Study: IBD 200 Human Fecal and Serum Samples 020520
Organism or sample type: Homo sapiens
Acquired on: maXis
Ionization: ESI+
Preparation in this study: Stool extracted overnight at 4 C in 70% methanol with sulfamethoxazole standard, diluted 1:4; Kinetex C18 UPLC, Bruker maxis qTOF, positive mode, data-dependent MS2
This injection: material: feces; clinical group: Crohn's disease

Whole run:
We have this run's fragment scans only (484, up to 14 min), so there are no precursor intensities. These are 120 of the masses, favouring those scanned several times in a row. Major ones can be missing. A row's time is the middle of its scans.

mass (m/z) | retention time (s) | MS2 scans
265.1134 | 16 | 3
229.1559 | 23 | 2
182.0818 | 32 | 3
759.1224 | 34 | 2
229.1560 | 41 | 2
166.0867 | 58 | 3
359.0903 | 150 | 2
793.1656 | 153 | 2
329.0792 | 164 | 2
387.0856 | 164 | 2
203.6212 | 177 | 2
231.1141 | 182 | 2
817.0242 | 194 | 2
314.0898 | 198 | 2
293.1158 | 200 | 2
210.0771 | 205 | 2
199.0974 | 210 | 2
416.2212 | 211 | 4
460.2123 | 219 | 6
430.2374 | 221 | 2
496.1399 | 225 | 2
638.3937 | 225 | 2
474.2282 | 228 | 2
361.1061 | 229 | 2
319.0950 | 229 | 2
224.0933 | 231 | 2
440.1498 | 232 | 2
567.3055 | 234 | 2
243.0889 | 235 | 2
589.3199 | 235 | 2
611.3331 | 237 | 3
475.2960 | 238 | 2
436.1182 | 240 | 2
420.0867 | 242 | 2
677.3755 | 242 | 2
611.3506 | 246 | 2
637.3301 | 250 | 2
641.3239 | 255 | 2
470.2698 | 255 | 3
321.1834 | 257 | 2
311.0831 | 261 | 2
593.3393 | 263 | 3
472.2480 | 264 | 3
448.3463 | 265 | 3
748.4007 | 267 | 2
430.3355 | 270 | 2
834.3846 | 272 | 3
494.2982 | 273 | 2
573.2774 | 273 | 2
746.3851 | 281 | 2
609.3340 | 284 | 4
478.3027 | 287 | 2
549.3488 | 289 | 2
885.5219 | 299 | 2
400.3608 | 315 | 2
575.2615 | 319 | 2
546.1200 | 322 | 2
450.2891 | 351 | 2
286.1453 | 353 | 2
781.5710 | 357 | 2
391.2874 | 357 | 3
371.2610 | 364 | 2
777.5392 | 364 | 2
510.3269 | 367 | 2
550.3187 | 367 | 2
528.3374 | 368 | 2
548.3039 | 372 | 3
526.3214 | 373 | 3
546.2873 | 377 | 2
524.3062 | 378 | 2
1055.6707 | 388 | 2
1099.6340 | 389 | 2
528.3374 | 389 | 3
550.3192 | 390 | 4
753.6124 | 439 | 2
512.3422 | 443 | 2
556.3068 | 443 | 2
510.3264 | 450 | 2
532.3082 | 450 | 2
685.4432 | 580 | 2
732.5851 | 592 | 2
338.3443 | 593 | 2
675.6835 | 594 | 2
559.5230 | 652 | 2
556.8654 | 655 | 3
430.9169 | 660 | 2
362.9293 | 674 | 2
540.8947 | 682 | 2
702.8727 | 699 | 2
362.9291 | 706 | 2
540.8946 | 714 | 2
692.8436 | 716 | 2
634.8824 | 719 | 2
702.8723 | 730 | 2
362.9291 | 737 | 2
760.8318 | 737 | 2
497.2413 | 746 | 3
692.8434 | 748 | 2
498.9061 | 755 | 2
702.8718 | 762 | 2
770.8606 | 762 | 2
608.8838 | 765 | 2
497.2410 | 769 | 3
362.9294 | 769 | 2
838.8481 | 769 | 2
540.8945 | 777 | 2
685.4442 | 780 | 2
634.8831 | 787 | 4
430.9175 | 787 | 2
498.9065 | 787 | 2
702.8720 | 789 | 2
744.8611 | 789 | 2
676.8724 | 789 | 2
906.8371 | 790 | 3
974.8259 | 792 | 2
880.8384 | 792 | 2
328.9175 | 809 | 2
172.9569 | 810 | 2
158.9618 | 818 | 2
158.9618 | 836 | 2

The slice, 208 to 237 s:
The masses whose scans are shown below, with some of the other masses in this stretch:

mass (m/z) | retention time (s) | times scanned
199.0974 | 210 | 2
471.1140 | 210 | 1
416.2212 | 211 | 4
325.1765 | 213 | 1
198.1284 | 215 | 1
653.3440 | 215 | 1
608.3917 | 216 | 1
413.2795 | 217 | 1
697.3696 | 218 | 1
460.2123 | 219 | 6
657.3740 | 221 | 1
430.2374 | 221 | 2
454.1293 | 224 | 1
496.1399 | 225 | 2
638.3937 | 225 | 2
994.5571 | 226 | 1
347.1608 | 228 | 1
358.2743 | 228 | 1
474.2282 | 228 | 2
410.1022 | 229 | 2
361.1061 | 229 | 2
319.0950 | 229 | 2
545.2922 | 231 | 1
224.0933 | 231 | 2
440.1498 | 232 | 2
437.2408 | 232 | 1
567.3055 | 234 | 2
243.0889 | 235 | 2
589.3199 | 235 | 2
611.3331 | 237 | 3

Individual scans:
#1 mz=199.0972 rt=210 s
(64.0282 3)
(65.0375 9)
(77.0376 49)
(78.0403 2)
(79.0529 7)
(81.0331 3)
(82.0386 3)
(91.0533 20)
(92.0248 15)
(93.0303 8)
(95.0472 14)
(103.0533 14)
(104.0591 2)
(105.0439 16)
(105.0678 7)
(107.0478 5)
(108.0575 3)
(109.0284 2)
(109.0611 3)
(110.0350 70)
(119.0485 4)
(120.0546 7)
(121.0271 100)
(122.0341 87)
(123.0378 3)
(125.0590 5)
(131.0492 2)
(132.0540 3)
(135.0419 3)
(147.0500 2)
Formula C10H14O4, ion [M+H]+. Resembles Guaifenesin (COc1ccccc1OCC(O)CO) but not peak for peak; possibly an isomer. (Benzenoids > Phenol ethers).
Peaks: m/z 65.0375 C5H5+ (loss of C5H10O4) | m/z 77.0376 C6H5+ (loss of C4H10O4) | m/z 79.0529 C6H7+ (loss of C4H8O4) | m/z 81.0331 C5H5O+ (loss of C5H10O3) | m/z 91.0533 C7H7+ (loss of C3H8O4) | m/z 92.0248 C6H4O+• | m/z 95.0472 C6H7O+ (loss of C4H8O3) | m/z 103.0533 C8H7+ | m/z 105.0678 C8H9+ (loss of C2H6O4) | m/z 110.0350 C6H6O2+• | m/z 121.0271 C7H5O2+ | m/z 122.0341 C7H6O2+•

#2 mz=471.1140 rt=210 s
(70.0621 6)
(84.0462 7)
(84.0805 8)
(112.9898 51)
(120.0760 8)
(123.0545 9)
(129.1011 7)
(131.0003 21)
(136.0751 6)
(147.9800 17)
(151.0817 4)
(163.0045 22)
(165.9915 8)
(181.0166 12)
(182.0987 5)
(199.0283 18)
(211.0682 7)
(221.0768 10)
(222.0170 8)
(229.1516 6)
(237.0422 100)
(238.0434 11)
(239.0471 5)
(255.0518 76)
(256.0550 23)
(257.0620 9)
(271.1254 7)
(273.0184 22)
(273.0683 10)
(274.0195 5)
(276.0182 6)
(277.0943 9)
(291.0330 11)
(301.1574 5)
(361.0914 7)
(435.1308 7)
Low-mass fragments fit 136.0751 C8H10NO+, 129.1011 C6H13N2O+, 84.0805 C5H10N+. No formula scored well. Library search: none.

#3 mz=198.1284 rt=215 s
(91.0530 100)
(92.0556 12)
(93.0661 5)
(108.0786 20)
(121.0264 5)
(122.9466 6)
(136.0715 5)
Ion formula C14H16N+; adduct and structure open.
Peaks: m/z 91.0530 C7H7+ (loss of C7H9N)

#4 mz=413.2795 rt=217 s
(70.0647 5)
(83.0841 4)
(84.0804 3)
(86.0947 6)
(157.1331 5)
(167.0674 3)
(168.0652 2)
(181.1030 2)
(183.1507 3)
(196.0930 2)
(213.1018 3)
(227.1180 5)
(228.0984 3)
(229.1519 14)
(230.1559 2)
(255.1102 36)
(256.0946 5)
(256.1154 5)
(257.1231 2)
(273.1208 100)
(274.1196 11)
Low-mass fragments fit 86.0947 C5H12N+, 70.0647 C4H8N+. No formula scored well. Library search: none.

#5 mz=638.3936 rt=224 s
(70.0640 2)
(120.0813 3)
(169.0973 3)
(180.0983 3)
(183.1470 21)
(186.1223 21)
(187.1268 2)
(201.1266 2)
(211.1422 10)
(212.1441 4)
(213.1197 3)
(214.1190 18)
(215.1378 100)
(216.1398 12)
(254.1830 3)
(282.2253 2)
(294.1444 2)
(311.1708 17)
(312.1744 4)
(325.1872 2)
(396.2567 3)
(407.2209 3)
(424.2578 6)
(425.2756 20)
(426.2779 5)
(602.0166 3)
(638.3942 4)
Likely formula C30H51N7O8 ([M+H]+, ion C30H52N7O8+). Likely class: Polypeptides.
Peaks: m/z 183.1470 C10H19N2O+ | m/z 186.1223 C8H16N3O2+ | m/z 211.1422 C11H19N2O2+ | m/z 215.1378 C10H19N2O3+ | m/z 425.2756 C26H37N2O3+

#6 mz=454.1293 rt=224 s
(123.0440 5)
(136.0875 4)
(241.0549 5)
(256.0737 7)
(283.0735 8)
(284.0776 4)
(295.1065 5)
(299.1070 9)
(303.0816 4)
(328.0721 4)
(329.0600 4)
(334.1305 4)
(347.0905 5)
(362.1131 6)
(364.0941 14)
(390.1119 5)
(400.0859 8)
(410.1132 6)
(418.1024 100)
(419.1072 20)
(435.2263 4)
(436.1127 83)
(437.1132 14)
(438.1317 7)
Neutral losses: H2O to 436.1127, 2 H2O to 418.1024. Ranked ion formulas (unconfirmed): C25H19F3NO4+, score 0.12. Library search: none.

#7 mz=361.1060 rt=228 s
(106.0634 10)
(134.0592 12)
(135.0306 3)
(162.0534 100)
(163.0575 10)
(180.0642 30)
Likely formula C17H16N2O7 ([M+H]+, ion C17H17N2O7+).
Peaks: m/z 106.0634 C7H8N+ | m/z 134.0592 C8H8NO+ | m/z 162.0534 C9H8NO2+ (loss of C8H9NO5) | m/z 180.0642 C9H10NO3+ (loss of C8H7NO4)

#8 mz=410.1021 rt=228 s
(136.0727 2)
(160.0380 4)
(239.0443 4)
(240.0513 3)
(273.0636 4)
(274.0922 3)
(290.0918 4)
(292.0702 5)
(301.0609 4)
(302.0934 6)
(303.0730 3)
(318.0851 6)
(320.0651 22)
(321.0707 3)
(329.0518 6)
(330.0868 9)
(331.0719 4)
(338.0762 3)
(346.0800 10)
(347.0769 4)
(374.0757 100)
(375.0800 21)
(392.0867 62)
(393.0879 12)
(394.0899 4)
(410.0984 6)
Likely formula C20H15N3O7 ([M+H]+, ion C20H16N3O7+).
Peaks: m/z 273.0636 C17H9N2O2+ (loss of C3H7NO5) | m/z 318.0851 C18H12N3O3+ (loss of C2H4O4) | m/z 346.0800 C19H12N3O4+ (loss of CH2O2 + H2O) | m/z 374.0757 C20H12N3O5+ (loss of 2 H2O) | m/z 410.0984 precursor

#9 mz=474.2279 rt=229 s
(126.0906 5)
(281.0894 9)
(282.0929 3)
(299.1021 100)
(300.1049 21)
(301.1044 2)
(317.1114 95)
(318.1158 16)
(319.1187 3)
Ion formula C24H32N3O7+; adduct and structure open.
Peaks: m/z 126.0906 C7H12NO+ | m/z 281.0894 C16H13N2O3+ (loss of C8H19NO4) | m/z 299.1021 C21H15O2+ | m/z 317.1114 C16H17N2O5+ (loss of C8H15NO2)

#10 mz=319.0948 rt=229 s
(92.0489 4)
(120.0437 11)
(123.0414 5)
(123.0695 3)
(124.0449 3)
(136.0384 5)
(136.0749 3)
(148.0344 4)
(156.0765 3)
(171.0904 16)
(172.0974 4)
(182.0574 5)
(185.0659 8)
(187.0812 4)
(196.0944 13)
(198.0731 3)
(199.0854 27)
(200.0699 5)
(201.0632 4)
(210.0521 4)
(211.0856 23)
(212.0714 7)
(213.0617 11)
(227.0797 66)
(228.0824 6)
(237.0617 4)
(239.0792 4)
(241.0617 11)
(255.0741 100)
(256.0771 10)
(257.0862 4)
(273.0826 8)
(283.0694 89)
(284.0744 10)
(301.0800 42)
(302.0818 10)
Likely formula C15H14N2O6 ([M+H]+, ion C15H15N2O6+).
Peaks: m/z 120.0437 C7H6NO+ (loss of C8H9NO5) | m/z 136.0384 C7H6NO2+ (loss of C8H9NO4) | m/z 171.0904 C11H11N2+ (loss of C4H4O6) | m/z 182.0574 C12H8NO+ (loss of C3H7NO5) | m/z 199.0854 C12H11N2O+ (loss of C3H4O5) | m/z 201.0632 C11H9N2O2+ (loss of C4H6O4) | m/z 210.0521 C13H8NO2+ (loss of C2H7NO4) | m/z 211.0856 C13H11N2O+ (loss of C2H4O5) | m/z 213.0617 C9H11NO5+• | m/z 227.0797 C13H11N2O2+ (loss of C2H4O4) | m/z 239.0792 C14H11N2O2+ (loss of CH4O4) | m/z 255.0741 C14H11N2O3+ (loss of CH2O2 + H2O) | m/z 273.0826 C14H13N2O4+ (loss of CH2O2) | m/z 283.0694 C15H11N2O4+ (loss of 2 H2O) | m/z 301.0800 C15H13N2O5+ (loss of H2O)

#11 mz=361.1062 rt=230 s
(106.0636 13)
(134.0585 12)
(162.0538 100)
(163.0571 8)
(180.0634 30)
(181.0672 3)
Likely formula C17H16N2O7 ([M+H]+, ion C17H17N2O7+).
Peaks: m/z 106.0636 C7H8N+ | m/z 134.0585 C8H8NO+ | m/z 162.0538 C9H8NO2+ (loss of C8H9NO5) | m/z 180.0634 C9H10NO3+ (loss of C8H7NO4)

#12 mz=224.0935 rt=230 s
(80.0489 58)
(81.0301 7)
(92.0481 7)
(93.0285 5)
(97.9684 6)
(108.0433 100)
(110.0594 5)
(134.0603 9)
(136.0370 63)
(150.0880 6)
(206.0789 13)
Likely formula C11H13NO4 ([M+H]+, ion C11H14NO4+). Likely class: Benzene and substituted derivatives.
Structure candidates for C11H13NO4 [M+H]+, most likely first: 0.48 5-(butanoylamino)-2-hydroxybenzoic acid, CCCC(=O)Nc1ccc(O)c(C(=O)O)c1 | 0.06 2-hydroxy-5-(2-methylpropanoylamino)benzoic acid, CC(C)C(=O)Nc1ccc(O)c(C(=O)O)c1 | 0.46 none of these
Peaks: m/z 80.0489 C5H6N+ (loss of C6H8O4) | m/z 92.0481 C6H6N+ (loss of C5H8O4) | m/z 108.0433 C6H6NO+ (loss of C5H8O3) | m/z 110.0594 C6H8NO+ (loss of C5H6O3) | m/z 136.0370 C7H6NO2+ (loss of C4H8O2) | m/z 206.0789 C11H12NO3+ (loss of H2O)

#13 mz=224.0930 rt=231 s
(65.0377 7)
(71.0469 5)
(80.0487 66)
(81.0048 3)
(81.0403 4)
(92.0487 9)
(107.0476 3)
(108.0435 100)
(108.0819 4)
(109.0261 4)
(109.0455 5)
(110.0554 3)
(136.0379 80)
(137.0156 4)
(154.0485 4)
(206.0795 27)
Likely formula C11H13NO4 ([M+H]+, ion C11H14NO4+). Likely class: Benzene and substituted derivatives.
Structure candidates for C11H13NO4 [M+H]+, most likely first: 0.48 5-(butanoylamino)-2-hydroxybenzoic acid, CCCC(=O)Nc1ccc(O)c(C(=O)O)c1 | 0.06 2-hydroxy-5-(2-methylpropanoylamino)benzoic acid, CC(C)C(=O)Nc1ccc(O)c(C(=O)O)c1 | 0.46 none of these
Peaks: m/z 65.0377 C5H5+ (loss of C6H9NO4) | m/z 80.0487 C5H6N+ (loss of C6H8O4) | m/z 92.0487 C6H6N+ (loss of C5H8O4) | m/z 108.0435 C6H6NO+ (loss of C5H8O3) | m/z 136.0379 C7H6NO2+ (loss of C4H8O2) | m/z 206.0795 C11H12NO3+ (loss of H2O)

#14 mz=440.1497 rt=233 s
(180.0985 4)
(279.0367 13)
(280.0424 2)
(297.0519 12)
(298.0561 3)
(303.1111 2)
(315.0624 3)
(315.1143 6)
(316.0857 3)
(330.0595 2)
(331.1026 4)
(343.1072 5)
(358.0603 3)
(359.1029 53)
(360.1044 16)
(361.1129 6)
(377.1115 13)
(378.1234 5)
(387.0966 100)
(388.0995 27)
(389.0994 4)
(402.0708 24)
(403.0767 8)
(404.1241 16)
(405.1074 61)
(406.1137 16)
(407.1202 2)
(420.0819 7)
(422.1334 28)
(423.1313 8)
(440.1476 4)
Neutral losses: H2O to 422.1334, H2O + NH3 to 405.1074. No formula scored well. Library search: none.

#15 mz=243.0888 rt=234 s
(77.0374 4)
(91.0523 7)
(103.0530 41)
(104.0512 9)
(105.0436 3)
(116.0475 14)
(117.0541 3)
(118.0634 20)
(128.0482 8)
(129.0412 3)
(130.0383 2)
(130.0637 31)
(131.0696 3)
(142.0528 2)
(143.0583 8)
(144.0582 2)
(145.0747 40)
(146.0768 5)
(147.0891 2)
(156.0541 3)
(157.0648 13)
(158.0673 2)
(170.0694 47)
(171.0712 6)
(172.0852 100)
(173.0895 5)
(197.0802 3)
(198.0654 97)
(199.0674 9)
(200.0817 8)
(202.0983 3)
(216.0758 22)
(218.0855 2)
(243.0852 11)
lumichrome, C12H10N4O2, [M+H]+, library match (level 2). SMILES Cc1cc2nc3[nH]c(=O)[nH]c(=O)c3nc2cc1C. Class: Pteridines and derivatives.
Peaks: m/z 77.0374 C6H5+ phenyl | m/z 91.0523 C7H7+ (loss of C5H4N4O2) | m/z 103.0530 C8H7+ (loss of C4H4N4O2) | m/z 116.0475 C8H6N+ (loss of C4H5N3O2) | m/z 118.0634 C8H8N+ (loss of C4H3N3O2) | m/z 128.0482 C9H6N+ (loss of C3H5N3O2) | m/z 130.0637 C9H8N+ (loss of C3H3N3O2) | m/z 143.0583 C9H7N2+ (loss of C3H4N2O2) | m/z 145.0747 C9H9N2+ (loss of C3H2N2O2) | m/z 156.0541 C9H6N3+ (loss of C3H5NO2) | m/z 170.0694 C10H8N3+ (loss of C2H3NO2) | m/z 172.0852 C10H10N3+ (loss of C2HNO2) | m/z 197.0802 C11H9N4+ (loss of CH2O2) | m/z 198.0654 C11H8N3O+ (loss of CH3NO) | m/z 216.0758 C11H10N3O2+ (loss of HCN) | m/z 243.0852 precursor

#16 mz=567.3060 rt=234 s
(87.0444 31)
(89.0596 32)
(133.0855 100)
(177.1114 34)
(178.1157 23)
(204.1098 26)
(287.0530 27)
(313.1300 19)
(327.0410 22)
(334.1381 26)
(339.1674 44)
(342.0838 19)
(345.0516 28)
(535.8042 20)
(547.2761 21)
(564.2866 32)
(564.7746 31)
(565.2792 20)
Low-mass fragments fit 133.0855 C6H13O3+, 89.0596 C4H9O2+. No formula scored well. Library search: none.

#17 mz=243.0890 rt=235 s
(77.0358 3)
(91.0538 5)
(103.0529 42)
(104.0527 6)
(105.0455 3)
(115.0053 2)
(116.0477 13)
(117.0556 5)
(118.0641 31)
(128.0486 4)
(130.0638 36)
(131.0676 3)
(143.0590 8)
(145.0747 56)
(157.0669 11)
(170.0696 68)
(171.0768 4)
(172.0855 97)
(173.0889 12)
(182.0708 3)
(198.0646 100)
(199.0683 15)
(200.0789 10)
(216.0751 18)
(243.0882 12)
[M+H]+ of lumichrome (C12H10N4O2); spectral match. Cc1cc2nc3[nH]c(=O)[nH]c(=O)c3nc2cc1C. (Pteridines and derivatives).
Peaks: m/z 91.0538 C7H7+ (loss of C5H4N4O2) | m/z 103.0529 C8H7+ (loss of C4H4N4O2) | m/z 116.0477 C8H6N+ (loss of C4H5N3O2) | m/z 118.0641 C8H8N+ (loss of C4H3N3O2) | m/z 128.0486 C9H6N+ (loss of C3H5N3O2) | m/z 130.0638 C9H8N+ (loss of C3H3N3O2) | m/z 143.0590 C9H7N2+ (loss of C3H4N2O2) | m/z 145.0747 C9H9N2+ (loss of C3H2N2O2) | m/z 170.0696 C10H8N3+ (loss of C2H3NO2) | m/z 172.0855 C10H10N3+ (loss of C2HNO2) | m/z 198.0646 C11H8N3O+ (loss of CH3NO) | m/z 200.0789 C11H10N3O+ (loss of HNCO) | m/z 216.0751 C11H10N3O2+ (loss of HCN)

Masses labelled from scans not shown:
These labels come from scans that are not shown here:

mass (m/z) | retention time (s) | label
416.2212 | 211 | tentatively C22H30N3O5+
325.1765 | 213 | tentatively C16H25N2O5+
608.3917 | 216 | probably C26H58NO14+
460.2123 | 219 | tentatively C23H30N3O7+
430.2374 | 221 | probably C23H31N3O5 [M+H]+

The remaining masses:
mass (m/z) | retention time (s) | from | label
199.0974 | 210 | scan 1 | tentatively Guaifenesin or an isomer, C10H14O4 [M+H]+
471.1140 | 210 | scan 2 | not assigned
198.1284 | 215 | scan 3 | C14H16N+
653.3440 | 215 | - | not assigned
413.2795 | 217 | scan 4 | not assigned
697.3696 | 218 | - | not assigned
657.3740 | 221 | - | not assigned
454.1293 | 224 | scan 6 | not assigned
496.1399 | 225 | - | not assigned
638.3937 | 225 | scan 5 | probably C30H51N7O8 [M+H]+
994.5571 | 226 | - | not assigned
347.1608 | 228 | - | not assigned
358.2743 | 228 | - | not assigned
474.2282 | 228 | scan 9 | C24H32N3O7+
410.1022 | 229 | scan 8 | probably C20H15N3O7 [M+H]+
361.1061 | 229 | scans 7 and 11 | probably C17H16N2O7 [M+H]+
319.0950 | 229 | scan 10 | probably C15H14N2O6 [M+H]+
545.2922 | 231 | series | likely an ethoxylated polymer, in a series with steps of C2H4O
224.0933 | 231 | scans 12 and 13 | probably C11H13NO4 [M+H]+
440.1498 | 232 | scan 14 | not assigned
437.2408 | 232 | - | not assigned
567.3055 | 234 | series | likely an ethoxylated polymer, in a series with steps of C2H4O
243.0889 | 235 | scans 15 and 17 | putatively lumichrome, C12H10N4O2 [M+H]+
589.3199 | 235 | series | likely an ethoxylated polymer, in a series with steps of C2H4O
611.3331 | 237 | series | likely an ethoxylated polymer, in a series with steps of C2H4O